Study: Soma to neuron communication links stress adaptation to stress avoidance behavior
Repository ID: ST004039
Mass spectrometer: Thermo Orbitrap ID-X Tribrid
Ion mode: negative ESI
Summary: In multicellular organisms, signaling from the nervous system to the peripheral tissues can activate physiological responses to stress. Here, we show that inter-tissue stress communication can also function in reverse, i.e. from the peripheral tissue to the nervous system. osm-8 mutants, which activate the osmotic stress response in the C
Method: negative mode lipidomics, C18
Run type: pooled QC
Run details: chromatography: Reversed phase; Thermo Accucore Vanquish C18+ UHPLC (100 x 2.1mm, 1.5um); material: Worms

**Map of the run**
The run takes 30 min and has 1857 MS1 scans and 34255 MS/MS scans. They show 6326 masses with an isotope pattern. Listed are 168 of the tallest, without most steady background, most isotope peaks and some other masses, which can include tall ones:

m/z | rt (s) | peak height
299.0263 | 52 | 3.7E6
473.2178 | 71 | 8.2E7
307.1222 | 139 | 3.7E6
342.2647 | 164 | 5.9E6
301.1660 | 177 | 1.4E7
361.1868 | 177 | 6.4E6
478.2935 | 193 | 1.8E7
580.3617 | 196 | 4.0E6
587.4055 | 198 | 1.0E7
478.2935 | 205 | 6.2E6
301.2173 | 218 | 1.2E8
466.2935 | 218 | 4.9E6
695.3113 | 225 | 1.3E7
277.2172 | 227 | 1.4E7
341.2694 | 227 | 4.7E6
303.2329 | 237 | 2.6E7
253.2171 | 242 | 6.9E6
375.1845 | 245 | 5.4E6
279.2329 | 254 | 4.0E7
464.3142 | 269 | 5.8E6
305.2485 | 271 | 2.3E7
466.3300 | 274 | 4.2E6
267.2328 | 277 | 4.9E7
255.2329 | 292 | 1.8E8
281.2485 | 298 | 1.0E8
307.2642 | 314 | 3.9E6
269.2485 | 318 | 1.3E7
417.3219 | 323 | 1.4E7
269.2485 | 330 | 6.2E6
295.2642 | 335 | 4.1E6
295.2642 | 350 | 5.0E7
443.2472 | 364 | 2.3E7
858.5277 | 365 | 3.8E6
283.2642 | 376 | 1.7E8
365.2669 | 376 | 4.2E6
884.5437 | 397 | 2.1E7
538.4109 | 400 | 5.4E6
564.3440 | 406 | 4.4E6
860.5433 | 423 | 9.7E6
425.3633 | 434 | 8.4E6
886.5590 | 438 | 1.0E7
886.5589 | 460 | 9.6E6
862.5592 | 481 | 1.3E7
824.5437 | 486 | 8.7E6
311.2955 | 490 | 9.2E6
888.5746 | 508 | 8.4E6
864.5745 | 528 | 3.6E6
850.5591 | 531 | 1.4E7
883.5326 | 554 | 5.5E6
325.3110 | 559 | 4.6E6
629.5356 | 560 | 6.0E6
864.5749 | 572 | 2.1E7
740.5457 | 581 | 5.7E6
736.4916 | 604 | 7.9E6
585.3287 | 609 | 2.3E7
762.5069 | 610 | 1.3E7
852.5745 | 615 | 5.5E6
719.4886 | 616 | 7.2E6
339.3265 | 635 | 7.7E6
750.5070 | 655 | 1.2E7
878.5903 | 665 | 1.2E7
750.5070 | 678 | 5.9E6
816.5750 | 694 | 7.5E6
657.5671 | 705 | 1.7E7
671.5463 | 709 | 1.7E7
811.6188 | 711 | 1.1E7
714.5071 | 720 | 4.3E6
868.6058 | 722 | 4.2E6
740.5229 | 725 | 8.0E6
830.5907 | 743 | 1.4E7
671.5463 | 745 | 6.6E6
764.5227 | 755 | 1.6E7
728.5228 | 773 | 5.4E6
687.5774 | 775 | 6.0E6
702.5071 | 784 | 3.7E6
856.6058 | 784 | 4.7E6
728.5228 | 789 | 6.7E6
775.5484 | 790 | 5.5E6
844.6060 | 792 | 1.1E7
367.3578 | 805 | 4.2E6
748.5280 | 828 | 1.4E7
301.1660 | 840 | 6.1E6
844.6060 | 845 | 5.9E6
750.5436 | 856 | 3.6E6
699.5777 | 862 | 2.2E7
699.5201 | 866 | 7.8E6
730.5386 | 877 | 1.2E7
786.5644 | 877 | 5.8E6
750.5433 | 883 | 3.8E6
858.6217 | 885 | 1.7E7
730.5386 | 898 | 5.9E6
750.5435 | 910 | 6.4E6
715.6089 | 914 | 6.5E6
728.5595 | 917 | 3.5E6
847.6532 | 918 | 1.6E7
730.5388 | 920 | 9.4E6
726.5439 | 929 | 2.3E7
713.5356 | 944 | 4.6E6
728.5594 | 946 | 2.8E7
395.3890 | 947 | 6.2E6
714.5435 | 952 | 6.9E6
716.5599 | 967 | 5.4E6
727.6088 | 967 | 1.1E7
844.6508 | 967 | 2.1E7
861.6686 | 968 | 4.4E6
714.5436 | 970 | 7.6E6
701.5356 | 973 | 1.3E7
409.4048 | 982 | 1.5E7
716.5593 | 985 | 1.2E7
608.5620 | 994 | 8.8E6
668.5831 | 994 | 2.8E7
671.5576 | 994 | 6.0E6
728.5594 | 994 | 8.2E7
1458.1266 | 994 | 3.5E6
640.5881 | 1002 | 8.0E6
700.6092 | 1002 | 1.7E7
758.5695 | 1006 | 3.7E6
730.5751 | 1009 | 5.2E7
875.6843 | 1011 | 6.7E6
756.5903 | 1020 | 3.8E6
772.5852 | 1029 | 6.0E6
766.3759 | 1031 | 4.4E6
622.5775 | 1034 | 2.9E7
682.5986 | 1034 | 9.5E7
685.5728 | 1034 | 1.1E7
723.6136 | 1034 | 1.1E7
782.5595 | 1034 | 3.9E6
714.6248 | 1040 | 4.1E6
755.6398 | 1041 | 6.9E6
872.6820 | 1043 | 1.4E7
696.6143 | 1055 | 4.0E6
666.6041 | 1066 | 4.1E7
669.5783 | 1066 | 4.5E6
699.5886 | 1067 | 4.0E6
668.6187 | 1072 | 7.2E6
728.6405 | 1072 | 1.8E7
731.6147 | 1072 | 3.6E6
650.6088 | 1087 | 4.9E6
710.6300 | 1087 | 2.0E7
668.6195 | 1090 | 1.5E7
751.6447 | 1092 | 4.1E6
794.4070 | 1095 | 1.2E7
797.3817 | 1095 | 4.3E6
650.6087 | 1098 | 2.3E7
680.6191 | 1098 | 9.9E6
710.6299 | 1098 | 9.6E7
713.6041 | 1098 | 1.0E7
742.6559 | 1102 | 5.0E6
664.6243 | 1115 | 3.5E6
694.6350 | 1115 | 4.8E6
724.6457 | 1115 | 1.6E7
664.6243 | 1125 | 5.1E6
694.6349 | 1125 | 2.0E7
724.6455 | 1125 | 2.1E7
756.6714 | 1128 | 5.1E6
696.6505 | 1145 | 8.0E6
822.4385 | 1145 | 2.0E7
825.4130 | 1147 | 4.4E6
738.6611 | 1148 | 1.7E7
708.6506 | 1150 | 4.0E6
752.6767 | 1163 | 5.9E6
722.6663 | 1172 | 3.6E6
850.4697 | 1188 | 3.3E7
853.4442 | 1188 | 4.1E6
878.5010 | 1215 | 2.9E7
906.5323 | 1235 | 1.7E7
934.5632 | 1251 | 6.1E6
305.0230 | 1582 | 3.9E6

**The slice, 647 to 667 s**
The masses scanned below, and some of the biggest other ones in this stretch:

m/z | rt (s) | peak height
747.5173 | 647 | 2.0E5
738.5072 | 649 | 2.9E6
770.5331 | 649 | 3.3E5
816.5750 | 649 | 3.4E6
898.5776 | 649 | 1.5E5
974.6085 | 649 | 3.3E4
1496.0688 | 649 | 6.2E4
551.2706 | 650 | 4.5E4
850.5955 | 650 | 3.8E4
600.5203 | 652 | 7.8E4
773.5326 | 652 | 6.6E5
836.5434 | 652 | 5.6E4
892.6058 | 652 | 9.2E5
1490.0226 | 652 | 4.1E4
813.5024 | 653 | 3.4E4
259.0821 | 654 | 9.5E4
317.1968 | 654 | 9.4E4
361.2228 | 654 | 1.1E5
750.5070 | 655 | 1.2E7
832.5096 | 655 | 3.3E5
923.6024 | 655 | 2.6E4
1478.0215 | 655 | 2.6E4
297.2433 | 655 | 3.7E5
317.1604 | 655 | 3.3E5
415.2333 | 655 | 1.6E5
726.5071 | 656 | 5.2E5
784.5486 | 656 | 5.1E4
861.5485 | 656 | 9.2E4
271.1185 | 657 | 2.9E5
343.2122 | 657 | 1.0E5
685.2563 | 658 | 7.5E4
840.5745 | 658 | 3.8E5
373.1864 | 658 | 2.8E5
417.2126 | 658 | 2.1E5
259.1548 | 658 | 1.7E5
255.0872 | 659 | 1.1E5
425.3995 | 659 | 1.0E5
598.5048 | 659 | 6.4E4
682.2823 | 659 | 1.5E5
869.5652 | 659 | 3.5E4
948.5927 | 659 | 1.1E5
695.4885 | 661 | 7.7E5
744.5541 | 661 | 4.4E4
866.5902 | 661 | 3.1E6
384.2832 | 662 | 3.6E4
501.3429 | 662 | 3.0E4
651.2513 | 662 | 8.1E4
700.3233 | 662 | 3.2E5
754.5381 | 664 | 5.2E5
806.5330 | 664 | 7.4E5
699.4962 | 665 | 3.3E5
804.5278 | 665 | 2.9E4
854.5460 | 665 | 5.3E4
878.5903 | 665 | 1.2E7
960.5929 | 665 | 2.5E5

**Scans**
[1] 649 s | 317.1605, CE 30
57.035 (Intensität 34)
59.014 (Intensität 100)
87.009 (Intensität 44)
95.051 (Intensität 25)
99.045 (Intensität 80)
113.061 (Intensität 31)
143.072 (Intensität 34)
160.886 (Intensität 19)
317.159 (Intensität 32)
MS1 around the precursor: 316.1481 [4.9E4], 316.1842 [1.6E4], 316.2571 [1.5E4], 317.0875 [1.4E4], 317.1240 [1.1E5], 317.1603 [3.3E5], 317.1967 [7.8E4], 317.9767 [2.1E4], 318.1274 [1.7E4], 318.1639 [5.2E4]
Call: Composition C15H25O7-; not identified further.
Peak formulas, by exact mass: 57.035 C3H5O- | 59.014 C2H3O2- | 87.009 C3H3O3- | 95.051 C6H7O- | 99.045 C5H7O2- | 113.061 C6H9O2- | 143.072 C7H11O3- | 317.159 C15H25O7- precursor

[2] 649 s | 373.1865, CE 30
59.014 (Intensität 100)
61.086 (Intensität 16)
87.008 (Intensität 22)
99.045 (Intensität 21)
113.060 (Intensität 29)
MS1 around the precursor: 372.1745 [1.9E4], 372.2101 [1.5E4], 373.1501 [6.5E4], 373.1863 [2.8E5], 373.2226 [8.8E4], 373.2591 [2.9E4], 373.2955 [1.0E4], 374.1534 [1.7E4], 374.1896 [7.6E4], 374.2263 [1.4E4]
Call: Composition C18H29O8-; not identified further.
Peak formulas, by exact mass: 59.014 C2H3O2- | 87.008 C3H3O3- | 99.045 C5H7O2- | 113.060 C6H9O2-

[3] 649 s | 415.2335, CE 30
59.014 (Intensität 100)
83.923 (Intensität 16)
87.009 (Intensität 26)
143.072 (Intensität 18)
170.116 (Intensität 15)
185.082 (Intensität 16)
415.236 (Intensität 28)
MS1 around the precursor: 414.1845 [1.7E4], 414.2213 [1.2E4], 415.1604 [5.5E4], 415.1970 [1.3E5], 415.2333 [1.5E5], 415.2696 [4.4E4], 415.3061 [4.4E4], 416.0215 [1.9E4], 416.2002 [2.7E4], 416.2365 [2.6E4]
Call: Composition C21H35O8-; not identified further.
Peak formulas, by exact mass: 59.014 C2H3O2- | 87.009 C3H3O3- | 143.072 C7H11O3- | 185.082 C9H13O4- | 415.236 C21H35O8- precursor

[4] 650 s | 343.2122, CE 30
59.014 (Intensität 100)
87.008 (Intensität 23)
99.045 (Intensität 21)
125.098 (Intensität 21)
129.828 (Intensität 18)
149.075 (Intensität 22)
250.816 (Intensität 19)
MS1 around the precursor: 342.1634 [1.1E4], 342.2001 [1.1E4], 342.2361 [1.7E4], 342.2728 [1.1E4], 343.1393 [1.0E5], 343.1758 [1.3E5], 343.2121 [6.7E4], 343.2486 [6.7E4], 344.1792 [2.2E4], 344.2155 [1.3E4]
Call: Composition C18H31O6-; not identified further.
Peak formulas, by exact mass: 59.014 C2H3O2- | 87.008 C3H3O3- | 99.045 C5H7O2- | 125.098 C8H13O-

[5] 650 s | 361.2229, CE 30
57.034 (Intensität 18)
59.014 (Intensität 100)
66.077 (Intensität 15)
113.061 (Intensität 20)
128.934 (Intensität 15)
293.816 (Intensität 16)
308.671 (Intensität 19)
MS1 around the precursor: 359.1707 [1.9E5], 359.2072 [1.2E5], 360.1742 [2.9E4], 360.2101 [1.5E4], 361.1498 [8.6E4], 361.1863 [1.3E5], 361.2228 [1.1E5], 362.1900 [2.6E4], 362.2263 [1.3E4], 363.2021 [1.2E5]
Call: Composition C18H33O7-; not identified further.
Peak formulas, by exact mass: 57.034 C3H5O- | 59.014 C2H3O2- | 113.061 C6H9O2-

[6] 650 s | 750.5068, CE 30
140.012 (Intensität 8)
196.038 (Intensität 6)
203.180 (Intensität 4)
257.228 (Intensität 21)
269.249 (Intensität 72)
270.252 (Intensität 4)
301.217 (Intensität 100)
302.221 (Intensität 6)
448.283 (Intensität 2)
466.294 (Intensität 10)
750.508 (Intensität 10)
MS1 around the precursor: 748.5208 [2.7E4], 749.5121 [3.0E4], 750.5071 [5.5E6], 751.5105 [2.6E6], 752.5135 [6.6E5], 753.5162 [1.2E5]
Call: [M-H]- of PE 17:0_20:5, C42H74NO8P (rule-based lipid annotation). Double-bond positions are not determined.
Peak formulas, by exact mass: 140.012 C2H7NO4P- | 196.038 C5H11NO5P- | 203.180 C15H23- | 257.228 C19H29- | 269.249 C17H33O2- | 301.217 C20H29O2- | 466.294 C22H45NO7P- | 750.508 C42H73NO8P- precursor

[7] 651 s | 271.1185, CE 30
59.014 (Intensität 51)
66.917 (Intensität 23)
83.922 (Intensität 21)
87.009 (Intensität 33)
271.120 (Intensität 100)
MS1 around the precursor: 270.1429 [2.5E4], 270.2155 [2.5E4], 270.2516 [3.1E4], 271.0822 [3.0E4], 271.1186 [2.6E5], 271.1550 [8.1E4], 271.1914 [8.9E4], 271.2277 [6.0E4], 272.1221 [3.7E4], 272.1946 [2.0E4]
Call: Composition C13H19O6-; not identified further.
Peak formulas, by exact mass: 59.014 C2H3O2- | 87.009 C3H3O3- | 271.120 C13H19O6- precursor

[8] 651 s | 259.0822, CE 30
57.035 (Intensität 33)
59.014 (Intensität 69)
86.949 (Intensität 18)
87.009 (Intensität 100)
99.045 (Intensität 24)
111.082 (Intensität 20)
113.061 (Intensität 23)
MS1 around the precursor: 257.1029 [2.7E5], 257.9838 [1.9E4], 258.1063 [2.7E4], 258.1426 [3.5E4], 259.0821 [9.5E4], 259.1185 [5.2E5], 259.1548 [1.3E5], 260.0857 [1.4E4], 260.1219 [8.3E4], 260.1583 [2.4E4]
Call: Composition C11H15O7-; not identified further.
Peak formulas, by exact mass: 57.035 C3H5O- | 59.014 C2H3O2- | 87.009 C3H3O3- | 99.045 C5H7O2- | 111.082 C7H11O- | 113.061 C6H9O2-

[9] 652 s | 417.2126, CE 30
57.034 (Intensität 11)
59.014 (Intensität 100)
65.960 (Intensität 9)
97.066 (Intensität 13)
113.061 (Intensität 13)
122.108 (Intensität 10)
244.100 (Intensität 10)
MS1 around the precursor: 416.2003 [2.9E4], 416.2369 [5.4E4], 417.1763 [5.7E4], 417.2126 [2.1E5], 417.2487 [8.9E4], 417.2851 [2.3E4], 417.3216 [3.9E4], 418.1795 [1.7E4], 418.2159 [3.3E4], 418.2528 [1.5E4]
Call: Composition C20H33O9-; not identified further.
Peak formulas, by exact mass: 57.034 C3H5O- | 59.014 C2H3O2- | 97.066 C6H9O- | 113.061 C6H9O2-

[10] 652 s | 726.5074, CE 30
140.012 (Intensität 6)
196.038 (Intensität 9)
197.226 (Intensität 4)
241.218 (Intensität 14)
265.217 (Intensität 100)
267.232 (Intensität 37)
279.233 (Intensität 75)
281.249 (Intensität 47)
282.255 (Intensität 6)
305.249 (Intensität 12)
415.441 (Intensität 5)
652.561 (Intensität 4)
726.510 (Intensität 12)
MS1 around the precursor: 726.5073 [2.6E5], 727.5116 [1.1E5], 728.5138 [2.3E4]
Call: Lipid: PE 35:3 (C40H74NO8P, [M-H]-).
Peak formulas, by exact mass: 140.012 C2H7NO4P- | 196.038 C5H11NO5P- | 241.218 C15H29O2- | 265.217 C17H29O2- | 267.232 C17H31O2- | 279.233 C18H31O2- | 281.249 C18H33O2- | 305.249 C20H33O2- | 726.510 C40H73NO8P- precursor

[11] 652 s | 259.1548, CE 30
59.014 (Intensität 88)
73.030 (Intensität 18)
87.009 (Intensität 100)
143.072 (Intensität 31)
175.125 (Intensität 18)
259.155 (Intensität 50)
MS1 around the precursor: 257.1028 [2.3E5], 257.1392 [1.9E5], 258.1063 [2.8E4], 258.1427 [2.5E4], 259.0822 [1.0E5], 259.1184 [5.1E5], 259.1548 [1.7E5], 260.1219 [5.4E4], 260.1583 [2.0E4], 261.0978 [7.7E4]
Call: Composition C13H23O5-; not identified further.
Peak formulas, by exact mass: 59.014 C2H3O2- | 73.030 C3H5O2- | 87.009 C3H3O3- | 143.072 C7H11O3- | 259.155 C13H23O5- precursor

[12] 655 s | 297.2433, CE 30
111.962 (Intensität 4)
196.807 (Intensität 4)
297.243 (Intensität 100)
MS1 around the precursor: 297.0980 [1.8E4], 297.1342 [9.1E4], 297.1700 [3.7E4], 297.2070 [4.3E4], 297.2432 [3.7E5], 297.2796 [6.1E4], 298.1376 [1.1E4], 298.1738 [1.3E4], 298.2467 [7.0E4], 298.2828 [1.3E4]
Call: Ion formula probably C18H33O3-. A better scan would help confirm this.

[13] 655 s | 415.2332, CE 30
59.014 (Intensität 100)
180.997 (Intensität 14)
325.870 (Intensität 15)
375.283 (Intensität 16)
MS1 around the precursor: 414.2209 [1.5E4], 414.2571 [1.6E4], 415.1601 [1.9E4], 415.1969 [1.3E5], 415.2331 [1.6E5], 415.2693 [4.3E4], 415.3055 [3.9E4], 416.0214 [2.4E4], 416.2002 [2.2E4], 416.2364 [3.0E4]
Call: Ion formula probably C21H35O8-. The spectrum may be mixed.
Peak formulas, by exact mass: 59.014 C2H3O2-

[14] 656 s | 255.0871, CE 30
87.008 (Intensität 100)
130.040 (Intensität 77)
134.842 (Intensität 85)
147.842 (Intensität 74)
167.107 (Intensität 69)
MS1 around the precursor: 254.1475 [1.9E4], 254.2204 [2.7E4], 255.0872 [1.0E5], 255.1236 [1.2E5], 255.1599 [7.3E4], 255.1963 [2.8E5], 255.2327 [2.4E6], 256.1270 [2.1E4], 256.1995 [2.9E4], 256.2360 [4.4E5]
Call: Composition C12H15O6-; not identified further. The spectrum may be mixed.

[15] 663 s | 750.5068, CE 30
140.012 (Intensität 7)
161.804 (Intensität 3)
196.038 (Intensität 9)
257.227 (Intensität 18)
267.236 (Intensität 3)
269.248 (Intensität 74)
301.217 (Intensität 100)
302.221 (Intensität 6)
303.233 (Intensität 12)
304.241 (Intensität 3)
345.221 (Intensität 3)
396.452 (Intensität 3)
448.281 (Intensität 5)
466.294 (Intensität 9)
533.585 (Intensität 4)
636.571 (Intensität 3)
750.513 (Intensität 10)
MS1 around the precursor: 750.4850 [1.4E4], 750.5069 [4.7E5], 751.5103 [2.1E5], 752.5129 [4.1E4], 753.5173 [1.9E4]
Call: Fragments are those of a phosphatidylethanolamine. Mass fits PE 17:0_20:5, C42H74NO8P, as [M-H]-.
Peak formulas, by exact mass: 140.012 C2H7NO4P- | 196.038 C5H11NO5P- | 257.227 C19H29- | 269.248 C17H33O2- | 301.217 C20H29O2- | 303.233 C20H31O2- | 466.294 C22H45NO7P- | 750.513 C42H73NO8P- precursor

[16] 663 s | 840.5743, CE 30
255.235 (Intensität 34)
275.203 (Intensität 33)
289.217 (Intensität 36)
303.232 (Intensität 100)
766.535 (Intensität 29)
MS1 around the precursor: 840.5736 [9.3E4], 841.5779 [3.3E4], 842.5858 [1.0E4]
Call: Composition C46H83NO10P-; not identified further. Likely class: Glycerophospholipids.
Peak formulas, by exact mass: 289.217 C19H29O2- | 303.232 C20H31O2-

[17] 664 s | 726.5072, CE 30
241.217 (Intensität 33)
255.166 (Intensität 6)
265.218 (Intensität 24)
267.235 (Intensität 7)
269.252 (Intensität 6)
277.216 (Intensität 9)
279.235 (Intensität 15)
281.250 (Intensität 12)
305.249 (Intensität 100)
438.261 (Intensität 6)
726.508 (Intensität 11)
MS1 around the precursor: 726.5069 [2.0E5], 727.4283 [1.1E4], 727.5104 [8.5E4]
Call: Ion formula probably C40H73NO8P-.
Peak formulas, by exact mass: 241.217 C15H29O2- | 265.218 C17H29O2- | 305.249 C20H33O2- | 726.508 C40H73NO8P- precursor

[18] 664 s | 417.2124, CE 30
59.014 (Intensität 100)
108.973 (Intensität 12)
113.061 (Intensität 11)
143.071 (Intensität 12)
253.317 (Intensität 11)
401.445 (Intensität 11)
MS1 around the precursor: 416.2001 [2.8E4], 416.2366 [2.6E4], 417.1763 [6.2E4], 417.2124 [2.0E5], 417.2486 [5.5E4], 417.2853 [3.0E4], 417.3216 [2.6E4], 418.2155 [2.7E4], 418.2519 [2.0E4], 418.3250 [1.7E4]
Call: Composition C20H33O9-; not identified further.
Peak formulas, by exact mass: 59.014 C2H3O2- | 113.061 C6H9O2- | 143.071 C7H11O3-

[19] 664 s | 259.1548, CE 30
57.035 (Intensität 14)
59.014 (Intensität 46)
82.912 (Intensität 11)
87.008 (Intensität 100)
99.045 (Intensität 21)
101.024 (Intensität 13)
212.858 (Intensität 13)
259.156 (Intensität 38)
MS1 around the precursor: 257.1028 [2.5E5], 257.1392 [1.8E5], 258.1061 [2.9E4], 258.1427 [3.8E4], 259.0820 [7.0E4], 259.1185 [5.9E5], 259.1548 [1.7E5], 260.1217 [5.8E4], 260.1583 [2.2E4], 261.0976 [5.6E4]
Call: Composition C13H23O5-; not identified further.
Peak formulas, by exact mass: 57.035 C3H5O- | 59.014 C2H3O2- | 87.008 C3H3O3- | 99.045 C5H7O2- | 101.024 C4H5O3- | 259.156 C13H23O5- precursor

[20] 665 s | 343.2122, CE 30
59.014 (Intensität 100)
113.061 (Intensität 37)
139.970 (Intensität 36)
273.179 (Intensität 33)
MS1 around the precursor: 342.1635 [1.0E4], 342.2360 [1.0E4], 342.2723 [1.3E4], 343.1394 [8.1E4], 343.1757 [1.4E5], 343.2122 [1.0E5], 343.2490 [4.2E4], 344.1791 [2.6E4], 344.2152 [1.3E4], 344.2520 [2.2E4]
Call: Composition C18H31O6-; not identified further.
Peak formulas, by exact mass: 59.014 C2H3O2- | 113.061 C6H9O2-

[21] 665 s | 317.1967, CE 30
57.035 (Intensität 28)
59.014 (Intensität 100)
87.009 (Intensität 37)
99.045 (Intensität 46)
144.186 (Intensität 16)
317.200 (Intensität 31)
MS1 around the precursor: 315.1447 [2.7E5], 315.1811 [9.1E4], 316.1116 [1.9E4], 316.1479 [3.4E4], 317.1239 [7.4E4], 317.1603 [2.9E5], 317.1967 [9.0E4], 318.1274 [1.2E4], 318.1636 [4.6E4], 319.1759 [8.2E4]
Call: Composition C16H29O6-; not identified further.
Peak formulas, by exact mass: 57.035 C3H5O- | 59.014 C2H3O2- | 87.009 C3H3O3- | 99.045 C5H7O2- | 317.200 C16H29O6- precursor

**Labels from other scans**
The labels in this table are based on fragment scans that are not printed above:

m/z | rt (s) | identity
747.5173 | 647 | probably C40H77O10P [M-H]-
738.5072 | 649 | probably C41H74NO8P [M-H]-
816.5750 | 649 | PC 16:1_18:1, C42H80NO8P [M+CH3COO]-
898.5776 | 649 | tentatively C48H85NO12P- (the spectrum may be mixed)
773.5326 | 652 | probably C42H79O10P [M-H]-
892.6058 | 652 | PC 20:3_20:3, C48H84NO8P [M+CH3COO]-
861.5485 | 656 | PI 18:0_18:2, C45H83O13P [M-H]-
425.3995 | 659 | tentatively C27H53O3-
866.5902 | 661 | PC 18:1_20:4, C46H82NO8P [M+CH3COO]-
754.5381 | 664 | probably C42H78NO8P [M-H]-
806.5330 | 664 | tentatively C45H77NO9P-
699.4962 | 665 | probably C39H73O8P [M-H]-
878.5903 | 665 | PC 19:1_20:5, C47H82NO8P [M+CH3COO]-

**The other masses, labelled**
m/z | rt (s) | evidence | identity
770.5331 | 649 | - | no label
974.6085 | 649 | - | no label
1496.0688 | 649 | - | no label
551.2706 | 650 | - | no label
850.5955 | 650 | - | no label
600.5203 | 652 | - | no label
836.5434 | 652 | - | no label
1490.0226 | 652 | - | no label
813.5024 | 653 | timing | probably [M+NO3]- of the molecule that gives 750.5070 (PE 17:0_20:5)
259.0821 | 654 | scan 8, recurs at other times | C11H15O7- (perhaps background, or a peak's tail)
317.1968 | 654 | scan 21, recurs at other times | C16H29O6- (perhaps background, or a peak's tail)
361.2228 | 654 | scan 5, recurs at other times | C18H33O7- (perhaps background, or a peak's tail)
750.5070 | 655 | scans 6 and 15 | PE 17:0_20:5, C42H74NO8P [M-H]-
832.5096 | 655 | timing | probably [M-H+CH3COONa]- of the molecule that gives 750.5070 (PE 17:0_20:5)
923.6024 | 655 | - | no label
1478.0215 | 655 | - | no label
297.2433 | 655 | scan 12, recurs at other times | tentatively C18H33O3- (perhaps background, or a peak's tail)
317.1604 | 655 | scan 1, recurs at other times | C15H25O7- (perhaps background, or a peak's tail)
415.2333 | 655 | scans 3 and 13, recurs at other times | C21H35O8- (perhaps background, or a peak's tail)
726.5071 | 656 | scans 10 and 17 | PE 35:3, C40H74NO8P [M-H]-
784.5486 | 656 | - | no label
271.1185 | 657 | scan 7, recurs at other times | C13H19O6- (perhaps background, or a peak's tail)
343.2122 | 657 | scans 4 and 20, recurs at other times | C18H31O6- (perhaps background, or a peak's tail)
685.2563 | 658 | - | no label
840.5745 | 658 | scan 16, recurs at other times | C46H83NO10P- (perhaps background, or a peak's tail)
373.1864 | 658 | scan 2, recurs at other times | C18H29O8- (perhaps background, or a peak's tail)
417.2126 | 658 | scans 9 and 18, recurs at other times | C20H33O9- (perhaps background, or a peak's tail)
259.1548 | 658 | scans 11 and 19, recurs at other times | C13H23O5- (perhaps background, or a peak's tail)
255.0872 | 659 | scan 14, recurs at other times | probably C12H15O6- (the spectrum may be mixed) (perhaps background, or a peak's tail)
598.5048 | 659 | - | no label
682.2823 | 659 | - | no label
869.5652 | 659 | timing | probably [M+NO3]- of the molecule that gives 866.5902 (PC 18:1_20:4)
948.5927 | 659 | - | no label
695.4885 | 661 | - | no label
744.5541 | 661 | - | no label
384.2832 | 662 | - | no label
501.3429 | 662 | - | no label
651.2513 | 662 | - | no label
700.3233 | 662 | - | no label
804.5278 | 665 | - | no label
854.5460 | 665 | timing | probably [M+Cl]- of the molecule that gives 878.5903 (PC 19:1_20:5)
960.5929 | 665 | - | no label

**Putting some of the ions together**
- At 655 s, 3 masses probably come from one molecule, PE 17:0_20:5 (C42H74NO8P): 750.5070 [M-H]-, 813.5024 [M+NO3]- and 832.5096 [M-H+CH3COONa]-.
- At 661 s, 2 masses probably come from one molecule, PC 18:1_20:4 (C46H82NO8P): 866.5902 [M+CH3COO]- and 869.5652 [M+NO3]-.
- At 665 s, 2 masses probably come from one molecule, PC 19:1_20:5 (C47H82NO8P): 878.5903 [M+CH3COO]- and 854.5460 [M+Cl]-.